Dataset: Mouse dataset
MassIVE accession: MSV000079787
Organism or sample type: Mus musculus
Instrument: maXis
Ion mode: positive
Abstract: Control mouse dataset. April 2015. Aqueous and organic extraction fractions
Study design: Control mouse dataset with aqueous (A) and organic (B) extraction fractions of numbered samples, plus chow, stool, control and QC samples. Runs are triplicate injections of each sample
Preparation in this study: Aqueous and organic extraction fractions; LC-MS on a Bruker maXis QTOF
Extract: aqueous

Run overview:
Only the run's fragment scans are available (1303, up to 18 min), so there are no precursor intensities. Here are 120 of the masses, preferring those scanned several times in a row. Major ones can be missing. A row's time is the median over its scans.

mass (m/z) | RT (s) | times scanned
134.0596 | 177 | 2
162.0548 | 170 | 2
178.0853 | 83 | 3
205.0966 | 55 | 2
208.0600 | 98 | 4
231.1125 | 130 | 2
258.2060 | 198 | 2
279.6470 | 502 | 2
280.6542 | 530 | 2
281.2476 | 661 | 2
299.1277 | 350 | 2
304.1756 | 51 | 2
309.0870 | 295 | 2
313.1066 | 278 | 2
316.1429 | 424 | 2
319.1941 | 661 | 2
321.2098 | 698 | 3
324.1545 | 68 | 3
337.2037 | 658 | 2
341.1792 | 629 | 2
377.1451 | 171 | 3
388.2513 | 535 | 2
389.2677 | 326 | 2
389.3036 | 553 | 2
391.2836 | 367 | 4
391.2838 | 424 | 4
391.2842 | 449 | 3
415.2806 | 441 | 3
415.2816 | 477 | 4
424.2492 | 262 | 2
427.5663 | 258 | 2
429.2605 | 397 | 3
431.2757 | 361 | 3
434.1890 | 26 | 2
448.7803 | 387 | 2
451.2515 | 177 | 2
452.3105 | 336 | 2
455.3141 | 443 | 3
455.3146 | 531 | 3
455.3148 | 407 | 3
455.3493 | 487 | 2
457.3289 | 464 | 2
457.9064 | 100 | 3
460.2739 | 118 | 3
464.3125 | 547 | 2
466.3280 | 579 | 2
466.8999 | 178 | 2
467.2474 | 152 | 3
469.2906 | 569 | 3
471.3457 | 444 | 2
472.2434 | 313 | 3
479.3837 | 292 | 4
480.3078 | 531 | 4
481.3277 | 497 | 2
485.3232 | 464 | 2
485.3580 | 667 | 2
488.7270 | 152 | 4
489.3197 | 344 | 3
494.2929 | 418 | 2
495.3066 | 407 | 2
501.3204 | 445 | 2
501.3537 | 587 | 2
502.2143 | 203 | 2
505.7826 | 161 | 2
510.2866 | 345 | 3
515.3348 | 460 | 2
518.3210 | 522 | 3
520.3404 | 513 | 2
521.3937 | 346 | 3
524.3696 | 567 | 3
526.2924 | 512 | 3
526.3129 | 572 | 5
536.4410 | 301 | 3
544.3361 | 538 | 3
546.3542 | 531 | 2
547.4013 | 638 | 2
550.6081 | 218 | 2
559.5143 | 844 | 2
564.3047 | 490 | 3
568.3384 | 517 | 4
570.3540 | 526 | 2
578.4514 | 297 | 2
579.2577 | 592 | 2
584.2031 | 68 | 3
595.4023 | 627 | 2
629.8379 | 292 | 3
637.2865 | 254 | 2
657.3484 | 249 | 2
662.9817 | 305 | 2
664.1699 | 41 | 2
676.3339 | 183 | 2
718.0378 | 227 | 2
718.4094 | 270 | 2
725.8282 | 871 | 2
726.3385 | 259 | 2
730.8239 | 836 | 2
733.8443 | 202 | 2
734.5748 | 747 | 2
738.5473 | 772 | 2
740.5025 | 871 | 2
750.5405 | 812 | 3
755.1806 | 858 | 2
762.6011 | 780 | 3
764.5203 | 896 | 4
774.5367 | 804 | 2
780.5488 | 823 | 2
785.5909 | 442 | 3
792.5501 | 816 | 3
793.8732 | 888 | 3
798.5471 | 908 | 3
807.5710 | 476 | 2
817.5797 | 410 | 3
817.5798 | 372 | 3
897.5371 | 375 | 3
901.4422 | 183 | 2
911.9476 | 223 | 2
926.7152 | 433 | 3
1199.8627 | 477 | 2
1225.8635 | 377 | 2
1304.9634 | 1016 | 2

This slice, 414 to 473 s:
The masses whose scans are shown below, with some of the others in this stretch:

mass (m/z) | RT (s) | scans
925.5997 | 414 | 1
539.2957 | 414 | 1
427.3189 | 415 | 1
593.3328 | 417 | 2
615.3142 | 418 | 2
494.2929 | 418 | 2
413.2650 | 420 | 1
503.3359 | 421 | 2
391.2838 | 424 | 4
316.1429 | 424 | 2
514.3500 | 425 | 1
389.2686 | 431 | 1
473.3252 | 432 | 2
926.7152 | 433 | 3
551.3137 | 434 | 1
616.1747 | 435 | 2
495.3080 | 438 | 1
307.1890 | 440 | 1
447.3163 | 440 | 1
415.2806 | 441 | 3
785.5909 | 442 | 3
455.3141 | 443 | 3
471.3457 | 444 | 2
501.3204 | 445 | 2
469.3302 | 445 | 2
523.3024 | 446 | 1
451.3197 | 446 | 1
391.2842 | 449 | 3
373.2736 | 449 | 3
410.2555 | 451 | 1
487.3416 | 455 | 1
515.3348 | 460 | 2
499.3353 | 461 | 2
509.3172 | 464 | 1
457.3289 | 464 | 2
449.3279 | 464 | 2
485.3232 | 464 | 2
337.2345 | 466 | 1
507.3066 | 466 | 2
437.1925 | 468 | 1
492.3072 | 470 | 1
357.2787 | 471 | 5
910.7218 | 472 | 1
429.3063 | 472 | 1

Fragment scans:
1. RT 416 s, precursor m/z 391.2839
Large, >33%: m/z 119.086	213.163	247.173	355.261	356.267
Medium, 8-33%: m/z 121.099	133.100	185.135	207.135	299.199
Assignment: Composition C24H39O4+; not identified further. Much of the strong signal is not assigned to this ion.

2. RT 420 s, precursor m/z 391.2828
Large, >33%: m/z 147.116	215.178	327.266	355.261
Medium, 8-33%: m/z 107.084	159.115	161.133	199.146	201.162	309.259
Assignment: 12-Ketolithocholic acid, C24H38O4, [M+H]+, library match (level 2). SMILES C12(C)C(=O)CC3C(CCC4CC(O)CCC43C)C1CCC2C(C)CCC(=O)O.
Assigned peaks:
  355.261: C24H35O2+ loss of 2 H2O
  327.266: C23H35O+ loss of CH2O2 + H2O
  215.178: C16H23+
  201.162: C15H21+
  199.146: C15H19+
  161.133: C12H17+
  159.115: C12H15+
  147.116: C11H15+
  107.084: C8H11+

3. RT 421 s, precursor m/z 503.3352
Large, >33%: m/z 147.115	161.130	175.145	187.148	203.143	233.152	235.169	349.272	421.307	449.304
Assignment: Ion C30H47O6+, likely [M+H]+ of C30H46O6; structure open.
Assigned peaks:
  449.304: C30H41O3+ loss of 3 H2O
  421.307: C29H41O2+
  349.272: C22H37O3+
  235.169: C15H23O2+
  233.152: C15H21O2+
  203.143: C14H19O+
  187.148: C14H19+
  147.115: C11H15+
Possible structures for C30H46O6 [M+H]+ (probability):
  ilexgeninA, CC1CCC2(C(=O)O)CCC3(C)C(=CCC4C5(C)CCC(O)C(C)(C(=O)O)C5CCC43C)C2C1(C)O, p=0.20
  none of these, p=0.80

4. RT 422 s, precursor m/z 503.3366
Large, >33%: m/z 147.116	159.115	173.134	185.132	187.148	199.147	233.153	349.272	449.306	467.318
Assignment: Tentatively ilexgeninA, CC1CCC2(C(=O)O)CCC3(C)C(=CCC4C5(C)CCC(O)C(C)(C(=O)O)C5CCC43C)C2C1(C)O or a related isomer (C30H46O6, [M+H]+). Class: Prenol lipids.
Assigned peaks:
  349.272: C22H37O3+
  233.153: C15H21O2+
  199.147: C15H19+
  187.148: C14H19+
  185.132: C14H17+
  159.115: C12H15+
  147.116: C11H15+
Possible structures for C30H46O6 [M+H]+ (probability):
  ilexgeninA, CC1CCC2(C(=O)O)CCC3(C)C(=CCC4C5(C)CCC(O)C(C)(C(=O)O)C5CCC43C)C2C1(C)O, p=0.11
  16-Hydroxygypsogenic acid, CC1(C)CCC2(C(=O)O)C(O)CC3(C)C(=CCC4C5(C)CCC(O)C(C)(C(=O)O)C5CCC43C)C2C1, p=0.05
  none of these, p=0.84

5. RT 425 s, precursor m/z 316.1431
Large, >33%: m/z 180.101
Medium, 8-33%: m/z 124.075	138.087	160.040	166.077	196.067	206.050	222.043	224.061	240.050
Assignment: No confident match or formula.

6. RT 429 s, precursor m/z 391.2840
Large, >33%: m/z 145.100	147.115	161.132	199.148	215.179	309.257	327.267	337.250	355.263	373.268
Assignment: C24H38O4, seen as [M+H]+. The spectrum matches 12-Ketolithocholic acid, C(=O)(O)CCC(C)C1CCC2C3CCC4CC(O)CCC4(C)C3CC(=O)C12C (MSI level 2).
Assigned peaks:
  355.263: C24H35O2+ loss of 2 H2O
  337.250: C24H33O+ loss of 3 H2O
  327.267: C23H35O+ loss of CH2O2 + H2O
  309.257: C23H33+
  215.179: C16H23+
  199.148: C15H19+
  161.132: C12H17+
  147.115: C11H15+
  145.100: C11H13+

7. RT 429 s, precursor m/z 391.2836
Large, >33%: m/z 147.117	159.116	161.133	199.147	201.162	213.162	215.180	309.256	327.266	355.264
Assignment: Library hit: 12-Ketolithocholic acid; C24H38O4; [M+H]+; C1CC(O)CC2CCC3C(CC(=O)C4(C)C(C(C)CCC(=O)O)CCC34)C12C. Stereochemistry is not determined.
Assigned peaks:
  355.264: C24H35O2+ loss of 2 H2O
  327.266: C23H35O+ loss of CH2O2 + H2O
  309.256: C23H33+
  215.180: C16H23+
  213.162: C16H21+
  201.162: C15H21+
  199.147: C15H19+
  159.116: C12H15+

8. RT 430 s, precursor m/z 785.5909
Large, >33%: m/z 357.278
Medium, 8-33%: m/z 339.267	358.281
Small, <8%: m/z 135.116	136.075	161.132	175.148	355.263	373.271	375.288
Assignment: Composition C48H81O8+; not identified further. Class: Steroids and steroid derivatives.
Assigned peaks:
  375.288: C24H39O3+
  373.271: C24H37O3+
  357.278: C24H37O2+
  355.263: C24H35O2+
  339.267: C24H35O+
  175.148: C13H19+
  161.132: C12H17+
  135.116: C10H15+

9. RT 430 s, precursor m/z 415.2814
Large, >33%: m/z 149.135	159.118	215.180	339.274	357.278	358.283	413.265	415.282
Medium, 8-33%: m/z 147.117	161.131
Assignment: [M+Na]+ of C24H40O4; best candidate, uncertain: Deoxycholic acid, CC(CCC(=O)O)C1CCC2C3CCC4CC(O)CCC4(C)C3CC(O)C12C. Class: Steroids and steroid derivatives.
Assigned peaks:
  415.282: C24H40NaO4+ (precursor)
  357.278: C24H37O2+
  215.180: C16H23+
  161.131: C12H17+
  147.117: C11H15+
Possible structures for C24H40O4 [M+Na]+ (probability):
  Deoxycholic acid, CC(CCC(=O)O)C1CCC2C3CCC4CC(O)CCC4(C)C3CC(O)C12C, p=0.58
  11beta,12beta-Dihydroxy-5beta-cholan-24-oic Acid, CC(CCC(=O)O)C1CCC2C3CCC4CCCCC4(C)C3C(O)C(O)C12C, p=0.06
  CC(CCC(=O)O)C1CCC2C3CCC4CC(O)CCC4(C)C3C(O)CC12C, p=0.06
  ChenoDeoxyCholic acid, CC(CCC(=O)O)C1CCC2C3C(O)CC4CC(O)CCC4(C)C3CCC12C, p=0.05
  CC(CCC(=O)O)C1CC(O)C2C3CCC4CC(O)CCC4(C)C3CCC12C, p=0.04
  none of these, p=0.21

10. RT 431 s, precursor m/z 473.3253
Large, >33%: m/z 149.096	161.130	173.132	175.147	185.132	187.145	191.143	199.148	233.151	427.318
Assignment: Ion C29H45O5+, likely [M+H]+ of C29H44O5; structure open.
Assigned peaks:
  427.318: C28H43O3+ loss of CH2O2
  233.151: C15H21O2+
  199.148: C15H19+
  191.143: C13H19O+
  185.132: C14H17+
  175.147: C13H19+
  173.132: C13H17+
  149.096: C10H13O+

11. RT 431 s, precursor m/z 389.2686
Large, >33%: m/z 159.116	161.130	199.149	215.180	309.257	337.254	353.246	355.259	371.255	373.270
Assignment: Composition C24H37O4+; not identified further. Class: Steroids and steroid derivatives.
Assigned peaks:
  371.255: C24H35O3+ loss of H2O
  353.246: C24H33O2+ loss of 2 H2O
  309.257: C23H33+ loss of CH4O4
  161.130: C12H17+
  159.116: C12H15+

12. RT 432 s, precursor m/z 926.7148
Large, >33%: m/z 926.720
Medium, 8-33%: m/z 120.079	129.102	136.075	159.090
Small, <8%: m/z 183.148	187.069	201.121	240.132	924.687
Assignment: No confident match or formula.

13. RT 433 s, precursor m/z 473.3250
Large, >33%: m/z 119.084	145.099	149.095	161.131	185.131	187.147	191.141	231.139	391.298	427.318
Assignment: Ion C29H45O5+, likely [M+H]+ of C29H44O5; structure open.
Assigned peaks:
  427.318: C28H43O3+ loss of CH2O2
  391.298: C28H39O+
  191.141: C13H19O+
  187.147: C14H19+
  185.131: C14H17+
  161.131: C12H17+
  149.095: C10H13O+
  119.084: C9H11+

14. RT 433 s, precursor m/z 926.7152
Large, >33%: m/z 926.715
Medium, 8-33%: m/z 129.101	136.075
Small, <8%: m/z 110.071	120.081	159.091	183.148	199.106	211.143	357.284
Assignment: Low-mass fragments fit 120.081 C8H10N+.

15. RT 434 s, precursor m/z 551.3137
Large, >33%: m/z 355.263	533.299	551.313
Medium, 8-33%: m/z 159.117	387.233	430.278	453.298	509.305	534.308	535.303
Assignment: Ion formula probably C29H47N2O6S+.
Assigned peaks:
  551.313: C29H47N2O6S+ (precursor)
  534.308: C29H46N2O5S+•
  533.299: C29H45N2O5S+ loss of H2O
  509.305: C27H45N2O5S+ loss of C2H2O
  430.278: C26H40NO2S+
  387.233: C24H35O2S+
  159.117: C12H15+

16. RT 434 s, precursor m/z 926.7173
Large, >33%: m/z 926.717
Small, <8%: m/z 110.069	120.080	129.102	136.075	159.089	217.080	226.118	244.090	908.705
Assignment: Precursor loses H2O to 908.705. Low-mass fragments fit 120.080 C8H10N+.

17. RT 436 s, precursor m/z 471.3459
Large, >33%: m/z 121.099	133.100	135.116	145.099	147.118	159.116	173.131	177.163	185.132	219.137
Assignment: Ion C30H47O4+, likely [M+H]+ of C30H46O4; structure open.
Assigned peaks:
  219.137: C14H19O2+
  185.132: C14H17+
  177.163: C13H21+
  173.131: C13H17+
  159.116: C12H15+
  145.099: C11H13+
  135.116: C10H15+
  133.100: C10H13+
  121.099: C9H13+
Possible structures for C30H46O4 [M+H]+ (probability):
  CC1(CO)CC2C3=CCC4C5(C)CCC(O)C(C)(C)C5CCC4(C)C3(C)CCC23CC1OC3=O, p=0.07
  Macedonic acid, CC12CCC3(C)C(=C1CC(C)(C(=O)O)C(O)C2)C=CC1C2(C)CCC(O)C(C)(C)C2CCC13C, p=0.07
  CC1(C)CC2=C3CCC4C5(C)CCC(O)C(C)(C)C5CCC4(C)C3(C)CC(O)C23CC1OC3=O, p=0.05
  CC1(C)CC2=C3C=CC4C5(C)CCC(O)C(C)(C)C5CCC4(C)C3(C)CCC2(C(=O)O)CC1O, p=0.05
  enoxolone, CC1(C(=O)O)CCC2(C)CCC3(C)C(=CC(=O)C4C5(C)CCC(O)C(C)(C)C5CCC43C)C2C1, p=0.04
  none of these, p=0.72

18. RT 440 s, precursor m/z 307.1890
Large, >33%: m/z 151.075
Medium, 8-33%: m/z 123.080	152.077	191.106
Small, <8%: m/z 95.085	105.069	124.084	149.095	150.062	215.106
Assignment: Ion C18H27O4+, likely [M+H]+ of C18H26O4; structure open.
Assigned peaks:
  191.106: C12H15O2+
  151.075: C9H11O2+
  149.095: C10H13O+
  123.080: C8H11O+
  105.069: C8H9+
Possible structures for C18H26O4 [M+H]+ (probability):
  5'-Carboxy-gamma-chromanol, Cc1c(O)cc2c(c1C)OC(C)(CCCC(C)C(=O)O)CC2, p=0.48
  none of these, p=0.52

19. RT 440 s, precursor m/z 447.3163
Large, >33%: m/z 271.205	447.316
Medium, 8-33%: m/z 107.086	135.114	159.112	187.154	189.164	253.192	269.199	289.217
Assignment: Low-mass fragments fit 107.086 C8H11+.

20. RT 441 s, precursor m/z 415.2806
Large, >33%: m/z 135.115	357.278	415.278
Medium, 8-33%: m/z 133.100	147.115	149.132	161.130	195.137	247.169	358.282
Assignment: Composition C24H40NaO4+; not identified further. Class: Steroids and steroid derivatives.
Assigned peaks:
  415.278: C24H40NaO4+ (precursor)
  357.278: C24H37O2+
  247.169: C16H23O2+
  195.137: C12H19O2+
  149.132: C11H17+
  147.115: C11H15+
  135.115: C10H15+
  133.100: C10H13+

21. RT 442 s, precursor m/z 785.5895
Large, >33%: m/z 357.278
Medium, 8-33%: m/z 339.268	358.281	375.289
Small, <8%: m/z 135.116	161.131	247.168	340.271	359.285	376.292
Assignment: This mass peaks at the same time as that of scan 9, and together they fit one molecule, C24H40O4, as [M+Na]+ there and [2M+H]+ here. So this ion is probably C48H81O8+.
Assigned peaks:
  375.289: C24H39O3+
  357.278: C24H37O2+
  339.268: C24H35O+

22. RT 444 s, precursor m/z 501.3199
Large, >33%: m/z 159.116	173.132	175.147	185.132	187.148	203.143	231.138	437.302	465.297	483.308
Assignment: Composition C30H45O6+; not identified further.
Assigned peaks:
  483.308: C30H43O5+ loss of H2O
  465.297: C30H41O4+ loss of 2 H2O
  437.302: C29H41O3+ loss of CH2O2 + H2O
  231.138: C15H19O2+
  203.143: C14H19O+
  187.148: C14H19+
  185.132: C14H17+
  175.147: C13H19+
  173.132: C13H17+
  159.116: C12H15+

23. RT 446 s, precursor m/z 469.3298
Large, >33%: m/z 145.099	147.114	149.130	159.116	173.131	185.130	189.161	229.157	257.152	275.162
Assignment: Composition C30H45O4+; not identified further.
Assigned peaks:
  275.162: C17H23O3+
  257.152: C17H21O2+
  229.157: C16H21O+
  173.131: C13H17+
  159.116: C12H15+
  145.099: C11H13+

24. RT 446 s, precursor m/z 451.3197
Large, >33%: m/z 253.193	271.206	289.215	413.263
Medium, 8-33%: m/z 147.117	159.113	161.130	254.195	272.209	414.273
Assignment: Ion formula probably C30H43O3+. Much of the strong signal is not assigned to this ion.

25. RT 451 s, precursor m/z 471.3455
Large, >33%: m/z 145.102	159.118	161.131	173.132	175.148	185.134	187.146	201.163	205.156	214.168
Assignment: Composition C30H47O4+; not identified further.
Assigned peaks:
  205.156: C14H21O+
  201.163: C15H21+
  187.146: C14H19+
  175.148: C13H19+
  173.132: C13H17+
  161.131: C12H17+
Possible structures for C30H46O4 [M+H]+ (probability):
  C=C(C)C1CCC2(C(=O)O)CCC3(C)C(CCC4C5(C)CCC(=O)C(C)(C)C5C(O)CC43C)C12, p=0.45
  Gypsogenin, CC1(C)CCC2(C(=O)O)CCC3(C)C(=CCC4C5(C)CCC(O)C(C)(C=O)C5CCC43C)C2C1, p=0.15
  none of these, p=0.40

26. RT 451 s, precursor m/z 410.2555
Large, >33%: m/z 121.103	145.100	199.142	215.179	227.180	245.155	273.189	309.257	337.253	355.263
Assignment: No annotation.

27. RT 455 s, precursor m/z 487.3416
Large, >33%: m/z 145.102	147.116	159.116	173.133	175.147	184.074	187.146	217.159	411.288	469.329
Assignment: Precursor loses H2O to 469.329. Low-mass fragments fit 159.116 C12H15+, 147.116 C11H15+.

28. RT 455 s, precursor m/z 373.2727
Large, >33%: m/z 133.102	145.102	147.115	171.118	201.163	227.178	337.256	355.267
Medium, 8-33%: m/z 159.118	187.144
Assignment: Composition C24H37O3+; not identified further.

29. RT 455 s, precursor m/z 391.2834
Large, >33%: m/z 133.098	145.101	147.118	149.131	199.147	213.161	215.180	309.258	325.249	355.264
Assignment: Formula C24H38O4, ion [M+H]+. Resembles 12-Ketolithocholic acid (CC12C(=O)CC3C(CCC4CC(O)CCC43C)C1CCC2C(C)CCC(=O)O) but not peak for peak; possibly an isomer.
Assigned peaks:
  355.264: C24H35O2+ loss of 2 H2O
  309.258: C23H33+
  215.180: C16H23+
  213.161: C16H21+
  199.147: C15H19+
  149.131: C11H17+
  145.101: C11H13+

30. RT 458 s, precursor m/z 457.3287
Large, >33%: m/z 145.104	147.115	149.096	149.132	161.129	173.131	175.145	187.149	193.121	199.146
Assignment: Ion formula probably C29H45O4+. Much of the strong signal is not assigned to this ion.

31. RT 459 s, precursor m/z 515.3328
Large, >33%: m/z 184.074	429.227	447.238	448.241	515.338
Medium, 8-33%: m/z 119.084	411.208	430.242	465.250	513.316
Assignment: Not annotated.

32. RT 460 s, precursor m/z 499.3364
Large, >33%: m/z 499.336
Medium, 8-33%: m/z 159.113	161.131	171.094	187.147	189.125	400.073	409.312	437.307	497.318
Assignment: Ion formula probably C24H52O8P+. This spectrum alone may not be enough to confirm it.

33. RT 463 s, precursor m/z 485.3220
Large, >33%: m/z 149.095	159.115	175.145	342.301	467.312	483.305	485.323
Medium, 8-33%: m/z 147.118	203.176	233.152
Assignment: Composition C30H45O5+; not identified further. This scan alone may not settle the call.

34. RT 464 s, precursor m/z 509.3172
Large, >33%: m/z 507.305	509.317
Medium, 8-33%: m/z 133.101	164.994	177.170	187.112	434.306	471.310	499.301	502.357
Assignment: Low-mass fragments fit 133.101 C10H13+.

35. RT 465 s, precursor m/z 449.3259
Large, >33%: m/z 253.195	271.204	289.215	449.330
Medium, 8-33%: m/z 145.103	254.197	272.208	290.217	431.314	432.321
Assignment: Ion C27H45O5+, likely [M+H]+ of C27H44O5; structure open.
Assigned peaks:
  432.321: C27H44O4+•
  431.314: C27H43O4+ loss of H2O
  289.215: C19H29O2+
  271.204: C19H27O+

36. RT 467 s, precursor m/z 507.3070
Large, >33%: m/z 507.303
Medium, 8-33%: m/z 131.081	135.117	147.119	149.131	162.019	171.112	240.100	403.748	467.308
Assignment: Composition C30H44NaO5+; not identified further. This ion alone may not settle the call.

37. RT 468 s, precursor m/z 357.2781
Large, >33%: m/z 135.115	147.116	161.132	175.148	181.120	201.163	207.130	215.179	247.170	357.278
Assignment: Composition C24H37O2+; not identified further.

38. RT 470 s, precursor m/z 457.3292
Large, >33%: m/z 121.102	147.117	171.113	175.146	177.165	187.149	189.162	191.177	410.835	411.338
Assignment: Composition C29H45O4+; not identified further. Much of the strong signal is not assigned to this ion.

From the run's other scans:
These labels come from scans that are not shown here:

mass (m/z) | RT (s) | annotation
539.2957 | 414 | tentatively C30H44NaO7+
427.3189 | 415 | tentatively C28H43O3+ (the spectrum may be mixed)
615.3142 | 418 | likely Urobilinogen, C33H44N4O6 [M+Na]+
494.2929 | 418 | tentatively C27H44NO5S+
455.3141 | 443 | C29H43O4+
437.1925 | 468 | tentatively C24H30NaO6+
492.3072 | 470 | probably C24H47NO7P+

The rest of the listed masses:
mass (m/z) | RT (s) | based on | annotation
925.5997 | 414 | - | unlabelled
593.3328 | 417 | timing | probably [M+H]+ of the molecule that gives 615.3142 (likely Urobilinogen)
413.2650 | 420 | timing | probably [M+Na]+ of the molecule that gives 391.2838 (putatively 12-Ketolithocholic acid)
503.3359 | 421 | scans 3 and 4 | tentatively ilexgeninA or an isomer, C30H46O6 [M+H]+
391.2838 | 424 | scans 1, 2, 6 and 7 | putatively 12-Ketolithocholic acid, C24H38O4 [M+H]+
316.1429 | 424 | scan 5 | unlabelled
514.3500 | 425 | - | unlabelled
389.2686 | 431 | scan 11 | C24H37O4+
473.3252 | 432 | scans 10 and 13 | probably C29H44O5 [M+H]+
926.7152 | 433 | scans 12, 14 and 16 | unlabelled
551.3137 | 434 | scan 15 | tentatively C29H47N2O6S+
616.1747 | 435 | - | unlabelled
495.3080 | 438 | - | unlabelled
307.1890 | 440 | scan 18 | probably C18H26O4 [M+H]+
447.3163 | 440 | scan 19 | unlabelled
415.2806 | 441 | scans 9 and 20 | tentatively Deoxycholic acid, C24H40O4 [M+Na]+
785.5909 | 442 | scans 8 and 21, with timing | probably [2M+H]+ of the molecule that gives 415.2806 (tentatively Deoxycholic acid)
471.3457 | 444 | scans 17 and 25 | probably C30H46O4 [M+H]+
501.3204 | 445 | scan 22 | C30H45O6+
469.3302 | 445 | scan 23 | C30H45O4+
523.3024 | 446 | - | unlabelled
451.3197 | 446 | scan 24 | tentatively C30H43O3+ (the spectrum may be mixed)
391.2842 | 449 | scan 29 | tentatively 12-Ketolithocholic acid or an isomer, C24H38O4 [M+H]+
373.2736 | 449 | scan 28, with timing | probably [M+H-H2O]+ of the molecule that gives 391.2842 (tentatively 12-Ketolithocholic acid or an isomer)
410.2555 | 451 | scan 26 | unlabelled
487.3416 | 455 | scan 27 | unlabelled
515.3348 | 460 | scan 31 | unlabelled
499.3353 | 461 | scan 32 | tentatively C24H52O8P+
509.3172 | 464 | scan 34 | unlabelled
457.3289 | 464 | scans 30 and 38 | tentatively C29H45O4+ (the spectrum may be mixed)
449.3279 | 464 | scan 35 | probably C27H44O5 [M+H]+
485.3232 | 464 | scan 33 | probably C30H45O5+
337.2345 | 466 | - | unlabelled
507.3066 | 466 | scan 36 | probably C30H44NaO5+
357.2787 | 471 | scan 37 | probably C24H37O2+
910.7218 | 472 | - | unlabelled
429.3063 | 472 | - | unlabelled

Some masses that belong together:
- At 418 s, 2 masses probably come from one molecule, likely Urobilinogen (C33H44N4O6): 615.3142 [M+Na]+ and 593.3328 [M+H]+.
- At 424 s, 2 masses probably come from one molecule, putatively 12-Ketolithocholic acid (C24H38O4): 391.2838 [M+H]+ and 413.2650 [M+Na]+.
- At 441 s, 2 masses probably come from one molecule, tentatively Deoxycholic acid (C24H40O4): 415.2806 [M+Na]+ and 785.5909 [2M+H]+.
- At 449 s, 2 masses probably come from one molecule, tentatively 12-Ketolithocholic acid or an isomer (C24H38O4): 391.2842 [M+H]+ and 373.2736 [M+H-H2O]+.